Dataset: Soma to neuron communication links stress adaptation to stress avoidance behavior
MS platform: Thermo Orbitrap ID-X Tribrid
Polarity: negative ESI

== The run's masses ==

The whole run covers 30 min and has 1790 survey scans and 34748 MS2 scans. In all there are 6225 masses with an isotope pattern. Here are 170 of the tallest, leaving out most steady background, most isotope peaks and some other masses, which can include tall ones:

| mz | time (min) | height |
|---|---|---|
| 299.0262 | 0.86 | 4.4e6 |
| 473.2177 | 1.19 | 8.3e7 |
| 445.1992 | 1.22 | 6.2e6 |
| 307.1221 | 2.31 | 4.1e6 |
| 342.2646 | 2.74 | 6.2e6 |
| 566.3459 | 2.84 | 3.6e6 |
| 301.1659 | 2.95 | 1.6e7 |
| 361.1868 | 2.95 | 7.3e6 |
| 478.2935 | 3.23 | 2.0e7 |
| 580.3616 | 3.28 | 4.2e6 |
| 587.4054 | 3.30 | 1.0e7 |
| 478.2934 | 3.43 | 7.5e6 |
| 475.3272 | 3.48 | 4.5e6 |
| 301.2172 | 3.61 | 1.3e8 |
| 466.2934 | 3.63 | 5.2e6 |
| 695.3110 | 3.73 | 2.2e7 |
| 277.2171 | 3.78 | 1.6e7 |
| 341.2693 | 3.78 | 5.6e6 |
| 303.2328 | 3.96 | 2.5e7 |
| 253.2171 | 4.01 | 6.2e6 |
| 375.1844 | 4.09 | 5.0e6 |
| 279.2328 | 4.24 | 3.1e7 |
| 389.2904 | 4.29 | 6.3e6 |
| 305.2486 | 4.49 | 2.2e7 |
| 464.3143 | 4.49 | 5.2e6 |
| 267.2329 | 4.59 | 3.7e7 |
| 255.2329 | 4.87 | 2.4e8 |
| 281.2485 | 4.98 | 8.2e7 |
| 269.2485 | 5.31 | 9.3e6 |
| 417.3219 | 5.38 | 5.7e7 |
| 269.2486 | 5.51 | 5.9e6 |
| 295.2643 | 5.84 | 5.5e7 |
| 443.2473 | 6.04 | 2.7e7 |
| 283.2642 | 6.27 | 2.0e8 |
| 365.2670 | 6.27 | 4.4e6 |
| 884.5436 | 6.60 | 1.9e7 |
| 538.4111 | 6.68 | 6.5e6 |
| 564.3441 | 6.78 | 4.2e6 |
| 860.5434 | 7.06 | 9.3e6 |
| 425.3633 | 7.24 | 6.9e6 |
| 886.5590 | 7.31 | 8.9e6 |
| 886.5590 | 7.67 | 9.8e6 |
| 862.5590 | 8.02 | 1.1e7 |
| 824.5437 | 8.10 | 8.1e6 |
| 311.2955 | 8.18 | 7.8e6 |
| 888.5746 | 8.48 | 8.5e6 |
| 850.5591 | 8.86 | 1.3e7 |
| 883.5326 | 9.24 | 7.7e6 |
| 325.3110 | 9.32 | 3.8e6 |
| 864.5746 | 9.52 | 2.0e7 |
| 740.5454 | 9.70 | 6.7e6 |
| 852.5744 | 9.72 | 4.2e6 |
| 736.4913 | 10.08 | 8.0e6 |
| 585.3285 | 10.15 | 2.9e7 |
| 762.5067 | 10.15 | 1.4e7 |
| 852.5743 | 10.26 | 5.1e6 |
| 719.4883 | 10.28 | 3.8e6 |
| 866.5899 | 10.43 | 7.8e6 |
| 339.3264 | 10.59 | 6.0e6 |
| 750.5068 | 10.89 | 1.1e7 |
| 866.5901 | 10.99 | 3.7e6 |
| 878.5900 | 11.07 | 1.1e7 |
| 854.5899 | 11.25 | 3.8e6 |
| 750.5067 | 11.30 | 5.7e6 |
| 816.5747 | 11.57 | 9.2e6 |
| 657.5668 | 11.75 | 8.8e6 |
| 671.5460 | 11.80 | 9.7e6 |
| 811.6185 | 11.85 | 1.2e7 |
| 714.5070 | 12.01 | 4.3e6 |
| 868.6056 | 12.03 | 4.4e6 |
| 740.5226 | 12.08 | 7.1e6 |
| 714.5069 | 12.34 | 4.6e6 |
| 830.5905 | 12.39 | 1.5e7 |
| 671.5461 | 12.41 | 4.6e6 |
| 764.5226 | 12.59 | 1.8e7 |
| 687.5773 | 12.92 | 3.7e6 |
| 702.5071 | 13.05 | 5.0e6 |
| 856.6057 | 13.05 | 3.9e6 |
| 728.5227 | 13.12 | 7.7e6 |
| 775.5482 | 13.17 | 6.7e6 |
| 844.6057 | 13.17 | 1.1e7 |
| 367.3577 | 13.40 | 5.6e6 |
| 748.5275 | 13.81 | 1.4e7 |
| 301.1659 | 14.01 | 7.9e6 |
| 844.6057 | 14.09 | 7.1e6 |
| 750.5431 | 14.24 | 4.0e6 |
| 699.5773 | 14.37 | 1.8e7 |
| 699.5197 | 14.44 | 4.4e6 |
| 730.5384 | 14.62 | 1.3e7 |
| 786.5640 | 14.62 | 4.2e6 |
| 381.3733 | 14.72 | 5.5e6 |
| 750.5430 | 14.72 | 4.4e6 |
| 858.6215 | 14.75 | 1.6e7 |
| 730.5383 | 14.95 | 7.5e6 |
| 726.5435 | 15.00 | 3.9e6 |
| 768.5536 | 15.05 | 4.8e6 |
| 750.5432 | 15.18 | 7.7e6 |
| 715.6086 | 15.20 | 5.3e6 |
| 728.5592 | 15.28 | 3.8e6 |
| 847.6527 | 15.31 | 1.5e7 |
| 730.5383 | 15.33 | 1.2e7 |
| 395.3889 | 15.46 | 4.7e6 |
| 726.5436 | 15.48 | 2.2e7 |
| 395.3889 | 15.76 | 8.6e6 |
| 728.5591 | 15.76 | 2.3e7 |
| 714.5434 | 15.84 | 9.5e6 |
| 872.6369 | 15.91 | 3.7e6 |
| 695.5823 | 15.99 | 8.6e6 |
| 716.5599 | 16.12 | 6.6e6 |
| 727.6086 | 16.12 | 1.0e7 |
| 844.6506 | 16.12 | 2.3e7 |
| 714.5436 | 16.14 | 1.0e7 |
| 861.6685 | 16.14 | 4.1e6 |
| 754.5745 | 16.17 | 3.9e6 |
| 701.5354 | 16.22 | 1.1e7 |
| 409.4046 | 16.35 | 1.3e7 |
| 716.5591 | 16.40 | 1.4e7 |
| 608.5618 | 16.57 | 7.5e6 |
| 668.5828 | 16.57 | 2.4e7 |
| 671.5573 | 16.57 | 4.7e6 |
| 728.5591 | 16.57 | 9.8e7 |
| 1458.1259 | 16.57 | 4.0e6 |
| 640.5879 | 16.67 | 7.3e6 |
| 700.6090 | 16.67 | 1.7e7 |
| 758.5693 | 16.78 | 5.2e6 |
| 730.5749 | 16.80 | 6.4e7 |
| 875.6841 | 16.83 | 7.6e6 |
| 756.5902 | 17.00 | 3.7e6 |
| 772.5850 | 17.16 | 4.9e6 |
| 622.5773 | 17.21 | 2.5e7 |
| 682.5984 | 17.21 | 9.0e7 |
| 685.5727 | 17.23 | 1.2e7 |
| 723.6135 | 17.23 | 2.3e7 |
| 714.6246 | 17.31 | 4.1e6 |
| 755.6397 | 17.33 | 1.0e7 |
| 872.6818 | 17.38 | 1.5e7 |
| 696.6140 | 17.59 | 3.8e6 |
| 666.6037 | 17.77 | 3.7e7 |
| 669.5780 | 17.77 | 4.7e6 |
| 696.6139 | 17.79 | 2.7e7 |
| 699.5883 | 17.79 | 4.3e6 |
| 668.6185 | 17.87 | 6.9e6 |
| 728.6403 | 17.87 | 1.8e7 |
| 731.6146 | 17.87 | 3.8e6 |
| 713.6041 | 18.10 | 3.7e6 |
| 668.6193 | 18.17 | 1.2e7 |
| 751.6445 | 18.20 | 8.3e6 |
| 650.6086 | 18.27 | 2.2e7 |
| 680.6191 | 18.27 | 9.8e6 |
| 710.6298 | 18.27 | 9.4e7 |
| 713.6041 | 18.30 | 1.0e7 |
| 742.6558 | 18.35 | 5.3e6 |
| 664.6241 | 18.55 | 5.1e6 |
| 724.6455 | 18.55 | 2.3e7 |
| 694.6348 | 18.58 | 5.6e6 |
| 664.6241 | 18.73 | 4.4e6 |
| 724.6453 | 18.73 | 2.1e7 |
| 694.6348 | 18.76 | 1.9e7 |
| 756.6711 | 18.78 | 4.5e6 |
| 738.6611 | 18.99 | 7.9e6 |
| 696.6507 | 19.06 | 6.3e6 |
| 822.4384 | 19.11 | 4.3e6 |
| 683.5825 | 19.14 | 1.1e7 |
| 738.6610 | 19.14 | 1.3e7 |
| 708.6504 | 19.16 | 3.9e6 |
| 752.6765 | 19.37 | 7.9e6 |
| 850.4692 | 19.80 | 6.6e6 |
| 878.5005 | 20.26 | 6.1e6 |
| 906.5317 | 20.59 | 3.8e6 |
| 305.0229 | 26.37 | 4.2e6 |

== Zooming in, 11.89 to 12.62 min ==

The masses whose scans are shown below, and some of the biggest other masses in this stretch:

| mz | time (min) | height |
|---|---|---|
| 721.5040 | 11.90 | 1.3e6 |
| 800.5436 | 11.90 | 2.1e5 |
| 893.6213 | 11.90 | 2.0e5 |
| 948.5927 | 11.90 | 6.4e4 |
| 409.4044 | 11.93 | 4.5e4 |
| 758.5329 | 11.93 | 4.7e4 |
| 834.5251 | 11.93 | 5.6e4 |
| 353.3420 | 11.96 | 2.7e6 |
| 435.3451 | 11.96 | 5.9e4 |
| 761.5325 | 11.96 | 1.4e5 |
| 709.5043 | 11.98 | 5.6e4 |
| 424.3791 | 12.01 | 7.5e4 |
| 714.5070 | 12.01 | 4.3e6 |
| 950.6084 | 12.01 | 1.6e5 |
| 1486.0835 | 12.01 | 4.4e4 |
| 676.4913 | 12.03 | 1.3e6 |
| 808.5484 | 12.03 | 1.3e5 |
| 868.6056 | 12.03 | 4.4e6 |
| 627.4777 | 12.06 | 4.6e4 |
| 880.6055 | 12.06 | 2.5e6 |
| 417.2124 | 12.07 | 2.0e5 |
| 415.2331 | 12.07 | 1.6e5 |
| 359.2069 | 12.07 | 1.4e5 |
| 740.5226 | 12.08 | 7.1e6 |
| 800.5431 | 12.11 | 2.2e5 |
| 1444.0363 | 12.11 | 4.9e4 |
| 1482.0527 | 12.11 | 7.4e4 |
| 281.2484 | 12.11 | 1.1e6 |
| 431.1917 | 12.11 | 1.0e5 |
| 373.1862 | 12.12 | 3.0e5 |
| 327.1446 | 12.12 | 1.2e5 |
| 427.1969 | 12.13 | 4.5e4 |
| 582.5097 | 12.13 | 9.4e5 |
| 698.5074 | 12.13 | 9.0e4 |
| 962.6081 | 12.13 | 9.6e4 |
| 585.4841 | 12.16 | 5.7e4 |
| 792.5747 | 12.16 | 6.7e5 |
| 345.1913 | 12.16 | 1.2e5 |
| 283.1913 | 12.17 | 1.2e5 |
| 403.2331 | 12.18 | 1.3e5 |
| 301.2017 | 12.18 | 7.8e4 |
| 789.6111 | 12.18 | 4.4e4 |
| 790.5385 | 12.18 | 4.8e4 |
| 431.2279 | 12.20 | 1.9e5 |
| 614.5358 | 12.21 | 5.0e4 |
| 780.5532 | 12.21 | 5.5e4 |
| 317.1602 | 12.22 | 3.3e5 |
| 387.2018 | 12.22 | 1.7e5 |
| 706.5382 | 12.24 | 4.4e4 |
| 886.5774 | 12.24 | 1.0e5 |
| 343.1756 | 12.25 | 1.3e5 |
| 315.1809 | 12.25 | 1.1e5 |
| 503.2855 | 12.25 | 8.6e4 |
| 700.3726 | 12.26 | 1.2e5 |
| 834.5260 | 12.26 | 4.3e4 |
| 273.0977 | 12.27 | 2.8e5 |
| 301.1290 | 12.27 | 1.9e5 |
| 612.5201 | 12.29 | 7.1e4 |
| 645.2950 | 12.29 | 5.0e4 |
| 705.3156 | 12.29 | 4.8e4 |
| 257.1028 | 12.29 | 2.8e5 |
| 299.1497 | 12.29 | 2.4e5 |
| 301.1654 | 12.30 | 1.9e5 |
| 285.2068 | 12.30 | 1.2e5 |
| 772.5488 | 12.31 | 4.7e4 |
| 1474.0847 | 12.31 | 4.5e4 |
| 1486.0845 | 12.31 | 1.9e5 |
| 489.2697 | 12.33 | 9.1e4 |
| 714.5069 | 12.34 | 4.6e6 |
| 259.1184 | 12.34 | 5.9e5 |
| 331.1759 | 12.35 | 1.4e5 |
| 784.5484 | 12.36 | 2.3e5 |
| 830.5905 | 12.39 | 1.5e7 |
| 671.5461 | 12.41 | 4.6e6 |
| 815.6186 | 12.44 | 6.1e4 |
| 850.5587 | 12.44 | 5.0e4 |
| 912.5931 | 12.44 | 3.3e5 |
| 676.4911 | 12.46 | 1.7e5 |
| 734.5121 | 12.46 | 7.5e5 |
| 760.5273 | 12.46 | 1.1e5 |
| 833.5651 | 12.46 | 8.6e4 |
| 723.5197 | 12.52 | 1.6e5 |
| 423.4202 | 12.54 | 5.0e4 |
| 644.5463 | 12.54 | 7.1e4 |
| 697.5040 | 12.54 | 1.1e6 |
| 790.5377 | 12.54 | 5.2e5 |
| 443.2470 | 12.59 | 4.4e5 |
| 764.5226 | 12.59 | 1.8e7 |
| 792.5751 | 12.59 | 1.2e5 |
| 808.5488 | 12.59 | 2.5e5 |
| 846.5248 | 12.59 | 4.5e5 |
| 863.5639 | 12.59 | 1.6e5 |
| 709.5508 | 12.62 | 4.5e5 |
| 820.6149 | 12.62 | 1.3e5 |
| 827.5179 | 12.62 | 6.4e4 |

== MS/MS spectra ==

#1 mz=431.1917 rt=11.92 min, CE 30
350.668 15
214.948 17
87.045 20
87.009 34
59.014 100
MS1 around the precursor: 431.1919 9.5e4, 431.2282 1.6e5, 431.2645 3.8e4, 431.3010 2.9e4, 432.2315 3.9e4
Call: Tentative composition C20H31O10-. Confidence 0.64. The spectrum may be mixed.
Annotated peaks:
  59.014 C2H3O2-
  87.009 C3H3O3-
  87.045 C4H7O2-

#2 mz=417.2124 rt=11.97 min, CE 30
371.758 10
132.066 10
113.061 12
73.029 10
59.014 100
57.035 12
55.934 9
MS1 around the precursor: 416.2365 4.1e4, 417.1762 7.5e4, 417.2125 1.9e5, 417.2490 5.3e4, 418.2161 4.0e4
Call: The ion is C20H33O9-. Confidence 0.95.
Annotated peaks:
  57.035 C3H5O-
  59.014 C2H3O2-
  73.029 C3H5O2-
  113.061 C6H9O2-

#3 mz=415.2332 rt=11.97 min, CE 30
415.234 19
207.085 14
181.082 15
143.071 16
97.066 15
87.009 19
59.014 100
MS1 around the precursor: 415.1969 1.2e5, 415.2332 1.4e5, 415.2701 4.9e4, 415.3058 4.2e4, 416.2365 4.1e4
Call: The ion is C21H35O8-. Confidence 0.98.
Annotated peaks:
  59.014 C2H3O2-
  87.009 C3H3O3-
  97.066 C6H9O-
  143.071 C7H11O3-
  415.234 precursor

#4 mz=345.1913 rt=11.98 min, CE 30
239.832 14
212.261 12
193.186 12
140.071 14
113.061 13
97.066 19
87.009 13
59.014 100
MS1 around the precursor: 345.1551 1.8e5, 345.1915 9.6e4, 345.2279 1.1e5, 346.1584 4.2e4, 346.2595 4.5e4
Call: The ion is C17H29O7-. Confidence 0.97.
Annotated peaks:
  59.014 C2H3O2-
  87.009 C3H3O3-
  97.066 C6H9O-
  113.061 C6H9O2-

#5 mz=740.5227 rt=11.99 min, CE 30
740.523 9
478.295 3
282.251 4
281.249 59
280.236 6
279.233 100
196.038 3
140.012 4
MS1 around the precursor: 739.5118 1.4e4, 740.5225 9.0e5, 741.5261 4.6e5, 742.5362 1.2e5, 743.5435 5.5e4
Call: [M-H]- of PE 18:1_18:2, C41H76NO8P (rule-based lipid annotation).
Annotated peaks:
  140.012 C2H7NO4P-
  279.233 C18H31O2-
  281.249 C18H33O2-
  740.523 precursor

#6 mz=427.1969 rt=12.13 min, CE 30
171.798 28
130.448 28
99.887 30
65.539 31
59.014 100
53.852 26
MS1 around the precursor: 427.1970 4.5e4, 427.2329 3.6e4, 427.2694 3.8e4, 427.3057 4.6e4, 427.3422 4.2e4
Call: Tentative composition C21H31O9-. Another ion of the same compound would help confirm this. Much of the strong signal is not assigned to this ion. The spectrum may be mixed.

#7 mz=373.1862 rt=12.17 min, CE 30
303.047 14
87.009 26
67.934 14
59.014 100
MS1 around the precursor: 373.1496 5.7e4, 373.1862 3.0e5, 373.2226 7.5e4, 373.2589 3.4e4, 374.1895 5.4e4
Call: The ion is C18H29O8-. Confidence 0.98.
Annotated peaks:
  59.014 C2H3O2-
  87.009 C3H3O3-

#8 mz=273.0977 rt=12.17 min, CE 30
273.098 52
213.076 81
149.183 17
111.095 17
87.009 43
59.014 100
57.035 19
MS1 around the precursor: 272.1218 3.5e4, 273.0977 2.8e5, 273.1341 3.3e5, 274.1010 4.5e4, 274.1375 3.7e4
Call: The ion is C12H17O7-. Confidence 0.99.
Annotated peaks:
  57.035 C3H5O-
  59.014 C2H3O2-
  87.009 C3H3O3- loss of C9H14O4
  213.076 C10H13O5- loss of C2H4O2
  273.098 precursor

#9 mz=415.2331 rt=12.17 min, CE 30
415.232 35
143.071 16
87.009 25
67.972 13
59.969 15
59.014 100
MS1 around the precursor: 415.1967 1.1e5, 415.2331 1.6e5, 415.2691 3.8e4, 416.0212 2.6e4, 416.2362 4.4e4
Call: The ion is C21H35O8-. Confidence 0.93.
Annotated peaks:
  59.014 C2H3O2-
  87.009 C3H3O3-
  143.071 C7H11O3-
  415.232 precursor

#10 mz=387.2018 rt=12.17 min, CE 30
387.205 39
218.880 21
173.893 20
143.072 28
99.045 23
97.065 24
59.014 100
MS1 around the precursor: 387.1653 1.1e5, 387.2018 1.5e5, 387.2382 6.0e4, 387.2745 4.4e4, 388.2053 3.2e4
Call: The ion is C19H31O8-. Confidence 0.99.
Annotated peaks:
  59.014 C2H3O2-
  97.065 C6H9O-
  99.045 C5H7O2-
  143.072 C7H11O3-
  387.205 precursor

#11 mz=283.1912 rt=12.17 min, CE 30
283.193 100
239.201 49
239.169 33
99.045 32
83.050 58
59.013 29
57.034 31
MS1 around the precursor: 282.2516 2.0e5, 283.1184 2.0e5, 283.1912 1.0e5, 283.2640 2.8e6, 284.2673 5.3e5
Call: The ion is C16H27O4-. Confidence 0.94.
Annotated peaks:
  57.034 C3H5O-
  59.013 C2H3O2-
  83.050 C5H7O-
  99.045 C5H7O2- loss of C11H20O2
  239.201 C15H27O2- loss of CO2
  283.193 precursor

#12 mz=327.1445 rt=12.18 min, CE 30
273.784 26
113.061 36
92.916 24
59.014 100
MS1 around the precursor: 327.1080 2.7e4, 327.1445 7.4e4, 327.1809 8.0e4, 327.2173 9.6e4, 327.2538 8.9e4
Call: The ion is C16H23O7-. Confidence 0.90.
Annotated peaks:
  59.014 C2H3O2-
  113.061 C6H9O2-

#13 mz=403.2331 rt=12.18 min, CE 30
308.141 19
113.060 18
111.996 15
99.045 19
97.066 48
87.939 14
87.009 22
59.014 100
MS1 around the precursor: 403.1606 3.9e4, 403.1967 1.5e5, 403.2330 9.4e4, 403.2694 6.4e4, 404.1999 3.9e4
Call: The ion is C20H35O8-. Confidence 0.98.
Annotated peaks:
  59.014 C2H3O2-
  87.009 C3H3O3-
  97.066 C6H9O-
  99.045 C5H7O2-
  113.060 C6H9O2-

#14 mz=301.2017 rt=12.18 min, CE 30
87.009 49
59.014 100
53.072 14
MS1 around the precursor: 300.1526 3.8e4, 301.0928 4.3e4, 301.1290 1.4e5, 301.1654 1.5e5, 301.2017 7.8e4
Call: The ion is C16H29O5-. Confidence 0.93.
Annotated peaks:
  59.014 C2H3O2-
  87.009 C3H3O3-

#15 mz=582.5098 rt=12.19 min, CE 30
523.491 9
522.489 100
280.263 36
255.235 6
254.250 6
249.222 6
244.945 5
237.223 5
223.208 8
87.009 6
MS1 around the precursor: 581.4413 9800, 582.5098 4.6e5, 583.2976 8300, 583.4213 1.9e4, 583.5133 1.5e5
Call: Lipid Cer 33:1;O2 (C33H65NO3, [M+CH3COO]-); chains and positions are not fixed. Confidence 1.00.
Annotated peaks:
  87.009 C3H3O3-
  237.223 C16H29O-
  249.222 C17H29O-
  280.263 C18H34NO-
  522.489 C33H64NO3- loss of C2H4O2

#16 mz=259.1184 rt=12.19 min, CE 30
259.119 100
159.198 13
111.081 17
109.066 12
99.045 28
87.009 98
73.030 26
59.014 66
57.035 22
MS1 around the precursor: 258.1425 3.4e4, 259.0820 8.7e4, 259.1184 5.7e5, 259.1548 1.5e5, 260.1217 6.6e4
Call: The ion is C12H19O6-. Confidence 1.00.
Annotated peaks:
  57.035 C3H5O-
  59.014 C2H3O2-
  73.030 C3H5O2- loss of C9H14O4
  87.009 C3H3O3- loss of C9H16O3
  99.045 C5H7O2- loss of C7H12O4
  109.066 C7H9O- loss of C5H10O5
  111.081 C7H11O- loss of C5H8O5
  259.119 precursor

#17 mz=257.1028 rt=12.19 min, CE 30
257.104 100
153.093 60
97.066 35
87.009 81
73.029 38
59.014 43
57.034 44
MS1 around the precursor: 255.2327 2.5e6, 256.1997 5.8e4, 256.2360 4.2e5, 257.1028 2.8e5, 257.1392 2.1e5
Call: The ion is C12H17O6-. Confidence 0.99.
Annotated peaks:
  57.034 C3H5O-
  59.014 C2H3O2- loss of C10H14O4
  73.029 C3H5O2- loss of C9H12O4
  87.009 C3H3O3- loss of C9H14O3
  97.066 C6H9O- loss of C6H8O5
  153.093 C9H13O2- loss of C3H4O4
  257.104 precursor

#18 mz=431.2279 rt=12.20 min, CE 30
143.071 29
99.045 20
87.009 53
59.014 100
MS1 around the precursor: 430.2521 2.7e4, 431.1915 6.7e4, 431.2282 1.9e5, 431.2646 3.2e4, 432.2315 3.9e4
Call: The ion is C21H35O9-. Confidence 0.95.
Annotated peaks:
  59.014 C2H3O2-
  87.009 C3H3O3-
  99.045 C5H7O2-
  143.071 C7H11O3-

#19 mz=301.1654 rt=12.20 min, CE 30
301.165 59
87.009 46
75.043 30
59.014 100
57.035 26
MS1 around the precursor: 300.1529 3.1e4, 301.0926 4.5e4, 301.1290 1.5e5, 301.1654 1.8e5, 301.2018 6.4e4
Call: The ion is C15H25O6-. Confidence 0.98.
Annotated peaks:
  57.035 C3H5O-
  59.014 C2H3O2-
  87.009 C3H3O3-
  301.165 precursor

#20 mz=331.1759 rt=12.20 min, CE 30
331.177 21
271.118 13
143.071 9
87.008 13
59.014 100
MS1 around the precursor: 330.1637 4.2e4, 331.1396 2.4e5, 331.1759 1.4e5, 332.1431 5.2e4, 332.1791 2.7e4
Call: The ion is C16H27O7-. Confidence 0.98.
Annotated peaks:
  59.014 C2H3O2-
  87.008 C3H3O3-
  143.071 C7H11O3- loss of C9H16O4
  271.118 C13H19O6- loss of C3H8O
  331.177 precursor

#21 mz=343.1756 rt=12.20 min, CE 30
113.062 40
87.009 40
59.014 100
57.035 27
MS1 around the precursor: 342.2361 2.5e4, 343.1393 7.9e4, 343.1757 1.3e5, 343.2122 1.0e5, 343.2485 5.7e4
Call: The ion is C17H27O7-. Confidence 0.99.
Annotated peaks:
  57.035 C3H5O-
  59.014 C2H3O2-
  87.009 C3H3O3-
  113.062 C6H9O2-

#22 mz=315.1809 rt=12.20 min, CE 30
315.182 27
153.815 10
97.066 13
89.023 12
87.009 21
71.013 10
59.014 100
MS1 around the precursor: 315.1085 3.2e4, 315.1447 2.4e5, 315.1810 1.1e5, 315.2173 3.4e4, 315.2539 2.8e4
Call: The ion is C16H27O6-. Confidence 0.99.
Annotated peaks:
  59.014 C2H3O2-
  71.013 C3H3O2-
  87.009 C3H3O3-
  97.066 C6H9O-
  315.182 precursor

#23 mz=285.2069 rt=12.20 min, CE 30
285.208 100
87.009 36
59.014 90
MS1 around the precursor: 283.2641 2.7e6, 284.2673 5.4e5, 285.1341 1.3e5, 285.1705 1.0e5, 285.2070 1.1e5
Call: The ion is C16H29O4-. Confidence 0.99.
Annotated peaks:
  59.014 C2H3O2-
  87.009 C3H3O3- loss of C13H26O
  285.208 precursor

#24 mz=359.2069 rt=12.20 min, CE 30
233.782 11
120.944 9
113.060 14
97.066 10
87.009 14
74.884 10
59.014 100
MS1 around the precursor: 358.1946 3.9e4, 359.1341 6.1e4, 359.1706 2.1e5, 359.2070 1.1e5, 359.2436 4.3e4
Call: The ion is C18H31O7-. Confidence 0.98.
Annotated peaks:
  59.014 C2H3O2-
  87.009 C3H3O3-
  97.066 C6H9O-
  113.060 C6H9O2-

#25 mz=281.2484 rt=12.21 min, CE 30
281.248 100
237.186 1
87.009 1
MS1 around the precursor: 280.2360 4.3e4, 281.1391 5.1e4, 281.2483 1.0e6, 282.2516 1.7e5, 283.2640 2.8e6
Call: The ion is C18H33O2-. Another ion of the same compound would help confirm this. Confidence 0.91.
Annotated peaks:
  237.186 C15H25O2- loss of C3H8
  281.248 precursor

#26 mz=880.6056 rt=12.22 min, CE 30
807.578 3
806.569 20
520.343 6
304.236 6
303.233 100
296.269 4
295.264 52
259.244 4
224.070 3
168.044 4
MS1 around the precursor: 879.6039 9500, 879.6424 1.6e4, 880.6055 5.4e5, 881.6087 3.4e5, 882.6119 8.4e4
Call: Lipid: PC 19:1_20:4 (C47H84NO8P, [M+CH3COO]-).
Annotated peaks:
  168.044 C4H11NO4P-
  295.264 C19H35O2-
  303.233 C20H31O2-
  806.569 C46H81NO8P- loss of C3H6O2

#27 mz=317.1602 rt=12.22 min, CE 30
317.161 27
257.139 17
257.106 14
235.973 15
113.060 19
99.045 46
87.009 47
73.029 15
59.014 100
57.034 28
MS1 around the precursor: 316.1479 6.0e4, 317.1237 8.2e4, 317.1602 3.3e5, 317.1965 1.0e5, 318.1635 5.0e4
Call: The ion is C15H25O7-. Confidence 0.92.
Annotated peaks:
  57.034 C3H5O-
  59.014 C2H3O2-
  73.029 C3H5O2-
  87.009 C3H3O3-
  99.045 C5H7O2-
  113.060 C6H9O2-
  257.139 C13H21O5- loss of C2H4O2
  317.161 precursor

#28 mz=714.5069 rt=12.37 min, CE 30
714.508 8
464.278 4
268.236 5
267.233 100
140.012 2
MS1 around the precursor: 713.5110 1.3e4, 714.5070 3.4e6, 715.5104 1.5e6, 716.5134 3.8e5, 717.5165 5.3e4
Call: phosphatidylethanolamine; PE 17:1_17:1; C39H74NO8P; [M-H]-. Chain lengths come from the fragments; sn-positions and double-bond positions are open.
Annotated peaks:
  267.233 C17H31O2-
  714.508 precursor

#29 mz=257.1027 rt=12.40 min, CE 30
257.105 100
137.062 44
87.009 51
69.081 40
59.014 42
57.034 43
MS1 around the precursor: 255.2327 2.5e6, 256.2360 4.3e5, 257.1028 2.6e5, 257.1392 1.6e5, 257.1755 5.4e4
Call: Tentative composition C12H17O6-. Confidence 0.90. The spectrum may be mixed.
Annotated peaks:
  57.034 C3H5O-
  59.014 C2H3O2- loss of C10H14O4
  87.009 C3H3O3- loss of C9H14O3
  257.105 precursor

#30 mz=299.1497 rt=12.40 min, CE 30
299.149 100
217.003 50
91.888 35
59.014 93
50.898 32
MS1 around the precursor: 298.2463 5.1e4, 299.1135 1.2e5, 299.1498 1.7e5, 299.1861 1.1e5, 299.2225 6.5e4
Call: Tentative composition C15H23O6-. This scan alone may not settle the call. The spectrum may be mixed.

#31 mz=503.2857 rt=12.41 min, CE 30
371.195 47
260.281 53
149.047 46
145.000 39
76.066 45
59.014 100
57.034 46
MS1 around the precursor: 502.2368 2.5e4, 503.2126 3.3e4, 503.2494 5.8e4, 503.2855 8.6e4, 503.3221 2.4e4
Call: Tentative composition C25H43O10-. Another ion of the same compound would help confirm this. The spectrum may be mixed.

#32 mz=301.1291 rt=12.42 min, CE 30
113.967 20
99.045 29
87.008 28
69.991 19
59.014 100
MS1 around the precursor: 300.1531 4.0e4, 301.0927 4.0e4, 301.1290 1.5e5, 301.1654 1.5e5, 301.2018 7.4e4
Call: Tentative composition C14H21O7-. Confidence 0.85. The spectrum may be mixed.
Annotated peaks:
  59.014 C2H3O2-
  87.008 C3H3O3-
  99.045 C5H7O2-

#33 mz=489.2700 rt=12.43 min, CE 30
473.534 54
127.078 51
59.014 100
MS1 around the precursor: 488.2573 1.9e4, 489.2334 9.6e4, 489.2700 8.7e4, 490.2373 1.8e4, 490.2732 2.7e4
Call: Tentative composition C24H41O10-. This scan alone may not settle the call. The spectrum may be mixed.

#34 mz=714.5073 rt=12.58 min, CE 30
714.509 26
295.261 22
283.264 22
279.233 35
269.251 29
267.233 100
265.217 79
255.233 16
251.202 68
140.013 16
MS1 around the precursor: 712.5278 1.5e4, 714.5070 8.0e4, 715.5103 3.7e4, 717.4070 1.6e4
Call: The fragments point to phosphatidylethanolamine: PE 17:1_17:1, C39H74NO8P, [M-H]-.
Annotated peaks:
  251.202 C16H27O2-
  255.233 C16H31O2-
  265.217 C17H29O2-
  267.233 C17H31O2-
  279.233 C18H31O2-
  283.264 C18H35O2-
  714.509 precursor

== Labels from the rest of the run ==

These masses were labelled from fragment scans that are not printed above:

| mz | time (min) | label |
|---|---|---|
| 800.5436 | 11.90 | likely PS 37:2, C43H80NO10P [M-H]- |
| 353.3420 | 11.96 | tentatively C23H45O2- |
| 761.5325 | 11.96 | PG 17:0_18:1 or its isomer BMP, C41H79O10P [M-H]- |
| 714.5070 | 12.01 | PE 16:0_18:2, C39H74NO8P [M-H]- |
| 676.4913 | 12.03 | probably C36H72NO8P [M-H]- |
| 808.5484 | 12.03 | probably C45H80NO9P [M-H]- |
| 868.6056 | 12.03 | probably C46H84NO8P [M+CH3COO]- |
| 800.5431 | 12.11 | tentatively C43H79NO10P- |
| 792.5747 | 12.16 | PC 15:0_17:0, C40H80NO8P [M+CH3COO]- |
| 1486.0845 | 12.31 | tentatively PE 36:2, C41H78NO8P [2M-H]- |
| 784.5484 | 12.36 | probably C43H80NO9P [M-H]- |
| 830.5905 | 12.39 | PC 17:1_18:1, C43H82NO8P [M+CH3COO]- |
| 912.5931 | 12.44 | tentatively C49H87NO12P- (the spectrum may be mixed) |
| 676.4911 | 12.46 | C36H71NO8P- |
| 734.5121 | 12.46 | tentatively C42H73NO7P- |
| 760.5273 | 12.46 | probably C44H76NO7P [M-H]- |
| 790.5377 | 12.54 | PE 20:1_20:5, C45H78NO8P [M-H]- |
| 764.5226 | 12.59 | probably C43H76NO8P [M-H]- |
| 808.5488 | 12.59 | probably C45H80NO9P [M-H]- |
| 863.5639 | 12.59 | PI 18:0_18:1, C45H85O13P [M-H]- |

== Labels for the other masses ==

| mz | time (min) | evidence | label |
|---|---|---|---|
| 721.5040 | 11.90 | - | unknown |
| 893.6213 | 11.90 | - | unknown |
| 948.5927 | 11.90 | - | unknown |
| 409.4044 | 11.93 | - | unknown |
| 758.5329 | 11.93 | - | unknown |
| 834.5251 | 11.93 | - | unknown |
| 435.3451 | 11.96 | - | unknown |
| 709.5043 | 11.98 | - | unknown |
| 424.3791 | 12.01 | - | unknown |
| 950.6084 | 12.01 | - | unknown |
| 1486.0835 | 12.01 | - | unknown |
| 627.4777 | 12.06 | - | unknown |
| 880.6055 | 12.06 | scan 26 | PC 19:1_20:4, C47H84NO8P [M+CH3COO]- |
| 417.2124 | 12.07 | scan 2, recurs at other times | C20H33O9- (perhaps background, or a peak's tail) |
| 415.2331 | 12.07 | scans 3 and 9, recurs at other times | C21H35O8- (perhaps background, or a peak's tail) |
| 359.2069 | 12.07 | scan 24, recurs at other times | C18H31O7- (perhaps background, or a peak's tail) |
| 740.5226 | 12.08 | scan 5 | PE 18:1_18:2, C41H76NO8P [M-H]- |
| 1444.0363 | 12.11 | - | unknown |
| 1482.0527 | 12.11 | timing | probably [2M-H]- of the molecule that gives 740.5226 (PE 18:1_18:2) |
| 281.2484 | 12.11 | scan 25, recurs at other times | probably C18H33O2- (perhaps background, or a peak's tail) |
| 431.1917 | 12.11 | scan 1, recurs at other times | tentatively C20H31O10- (the spectrum may be mixed) (perhaps background, or a peak's tail) |
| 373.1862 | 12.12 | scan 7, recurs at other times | C18H29O8- (perhaps background, or a peak's tail) |
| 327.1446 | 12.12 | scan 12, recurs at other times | C16H23O7- (perhaps background, or a peak's tail) |
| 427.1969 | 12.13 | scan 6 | tentatively C21H31O9- (the spectrum may be mixed) |
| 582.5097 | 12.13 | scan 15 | Cer 33:1;O2, C33H65NO3 [M+CH3COO]- |
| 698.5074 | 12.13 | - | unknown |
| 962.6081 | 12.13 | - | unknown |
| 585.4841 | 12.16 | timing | probably [M+NO3]- of the molecule that gives 582.5097 (Cer 33:1;O2) |
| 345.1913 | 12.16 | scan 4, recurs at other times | C17H29O7- (perhaps background, or a peak's tail) |
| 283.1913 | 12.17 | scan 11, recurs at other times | C16H27O4- (perhaps background, or a peak's tail) |
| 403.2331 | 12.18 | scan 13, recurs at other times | C20H35O8- (perhaps background, or a peak's tail) |
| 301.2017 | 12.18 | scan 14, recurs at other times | C16H29O5- (perhaps background, or a peak's tail) |
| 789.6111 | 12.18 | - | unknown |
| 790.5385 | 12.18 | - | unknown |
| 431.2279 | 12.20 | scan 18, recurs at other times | C21H35O9- (perhaps background, or a peak's tail) |
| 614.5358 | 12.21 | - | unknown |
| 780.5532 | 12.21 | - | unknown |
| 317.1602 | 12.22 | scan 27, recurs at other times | C15H25O7- (perhaps background, or a peak's tail) |
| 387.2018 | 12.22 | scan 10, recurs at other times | C19H31O8- (perhaps background, or a peak's tail) |
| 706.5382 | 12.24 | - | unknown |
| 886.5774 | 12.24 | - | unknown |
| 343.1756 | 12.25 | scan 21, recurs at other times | C17H27O7- (perhaps background, or a peak's tail) |
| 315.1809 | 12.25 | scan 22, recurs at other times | C16H27O6- (perhaps background, or a peak's tail) |
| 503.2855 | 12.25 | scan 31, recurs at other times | tentatively C25H43O10- (the spectrum may be mixed) (perhaps background, or a peak's tail) |
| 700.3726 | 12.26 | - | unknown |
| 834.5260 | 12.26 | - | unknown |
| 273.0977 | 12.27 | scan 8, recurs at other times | C12H17O7- (perhaps background, or a peak's tail) |
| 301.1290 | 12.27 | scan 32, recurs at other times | tentatively C14H21O7- (the spectrum may be mixed) (perhaps background, or a peak's tail) |
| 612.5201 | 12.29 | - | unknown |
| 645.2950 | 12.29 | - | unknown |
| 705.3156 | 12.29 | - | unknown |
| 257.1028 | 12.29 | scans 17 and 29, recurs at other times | C12H17O6- (perhaps background, or a peak's tail) |
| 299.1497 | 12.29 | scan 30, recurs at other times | tentatively C15H23O6- (the spectrum may be mixed) (perhaps background, or a peak's tail) |
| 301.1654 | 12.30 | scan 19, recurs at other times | C15H25O6- (perhaps background, or a peak's tail) |
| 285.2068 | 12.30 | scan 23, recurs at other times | C16H29O4- (perhaps background, or a peak's tail) |
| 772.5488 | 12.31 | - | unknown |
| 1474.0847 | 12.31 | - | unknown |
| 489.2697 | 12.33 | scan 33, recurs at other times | tentatively C24H41O10- (the spectrum may be mixed) (perhaps background, or a peak's tail) |
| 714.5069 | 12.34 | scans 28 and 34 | PE 17:1_17:1, C39H74NO8P [M-H]- |
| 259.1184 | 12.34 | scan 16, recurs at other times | C12H19O6- (perhaps background, or a peak's tail) |
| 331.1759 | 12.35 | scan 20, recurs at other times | C16H27O7- (perhaps background, or a peak's tail) |
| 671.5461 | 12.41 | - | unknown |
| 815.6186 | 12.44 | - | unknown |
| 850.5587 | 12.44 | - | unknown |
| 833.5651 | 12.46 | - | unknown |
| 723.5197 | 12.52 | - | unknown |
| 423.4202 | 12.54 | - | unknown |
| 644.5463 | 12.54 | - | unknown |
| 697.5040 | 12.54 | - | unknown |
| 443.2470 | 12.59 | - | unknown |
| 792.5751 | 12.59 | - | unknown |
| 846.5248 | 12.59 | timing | probably [M-H+CH3COONa]- of the molecule that gives 764.5226 (C43H76NO8P) |
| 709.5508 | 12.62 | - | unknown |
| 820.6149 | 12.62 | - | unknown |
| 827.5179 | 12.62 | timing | probably [M+NO3]- of the molecule that gives 764.5226 (C43H76NO8P) |

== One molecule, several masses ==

- At 12.08 min, 2 masses probably come from one molecule, PE 18:1_18:2 (C41H76NO8P): 740.5226 [M-H]- and 1482.0527 [2M-H]-.
- At 12.13 min, 2 masses probably come from one molecule, Cer 33:1;O2 (C33H65NO3): 582.5097 [M+CH3COO]- and 585.4841 [M+NO3]-.
- At 12.59 min, 3 masses probably come from one molecule, C43H76NO8P: 764.5226 [M-H]-, 827.5179 [M+NO3]- and 846.5248 [M-H+CH3COONa]-.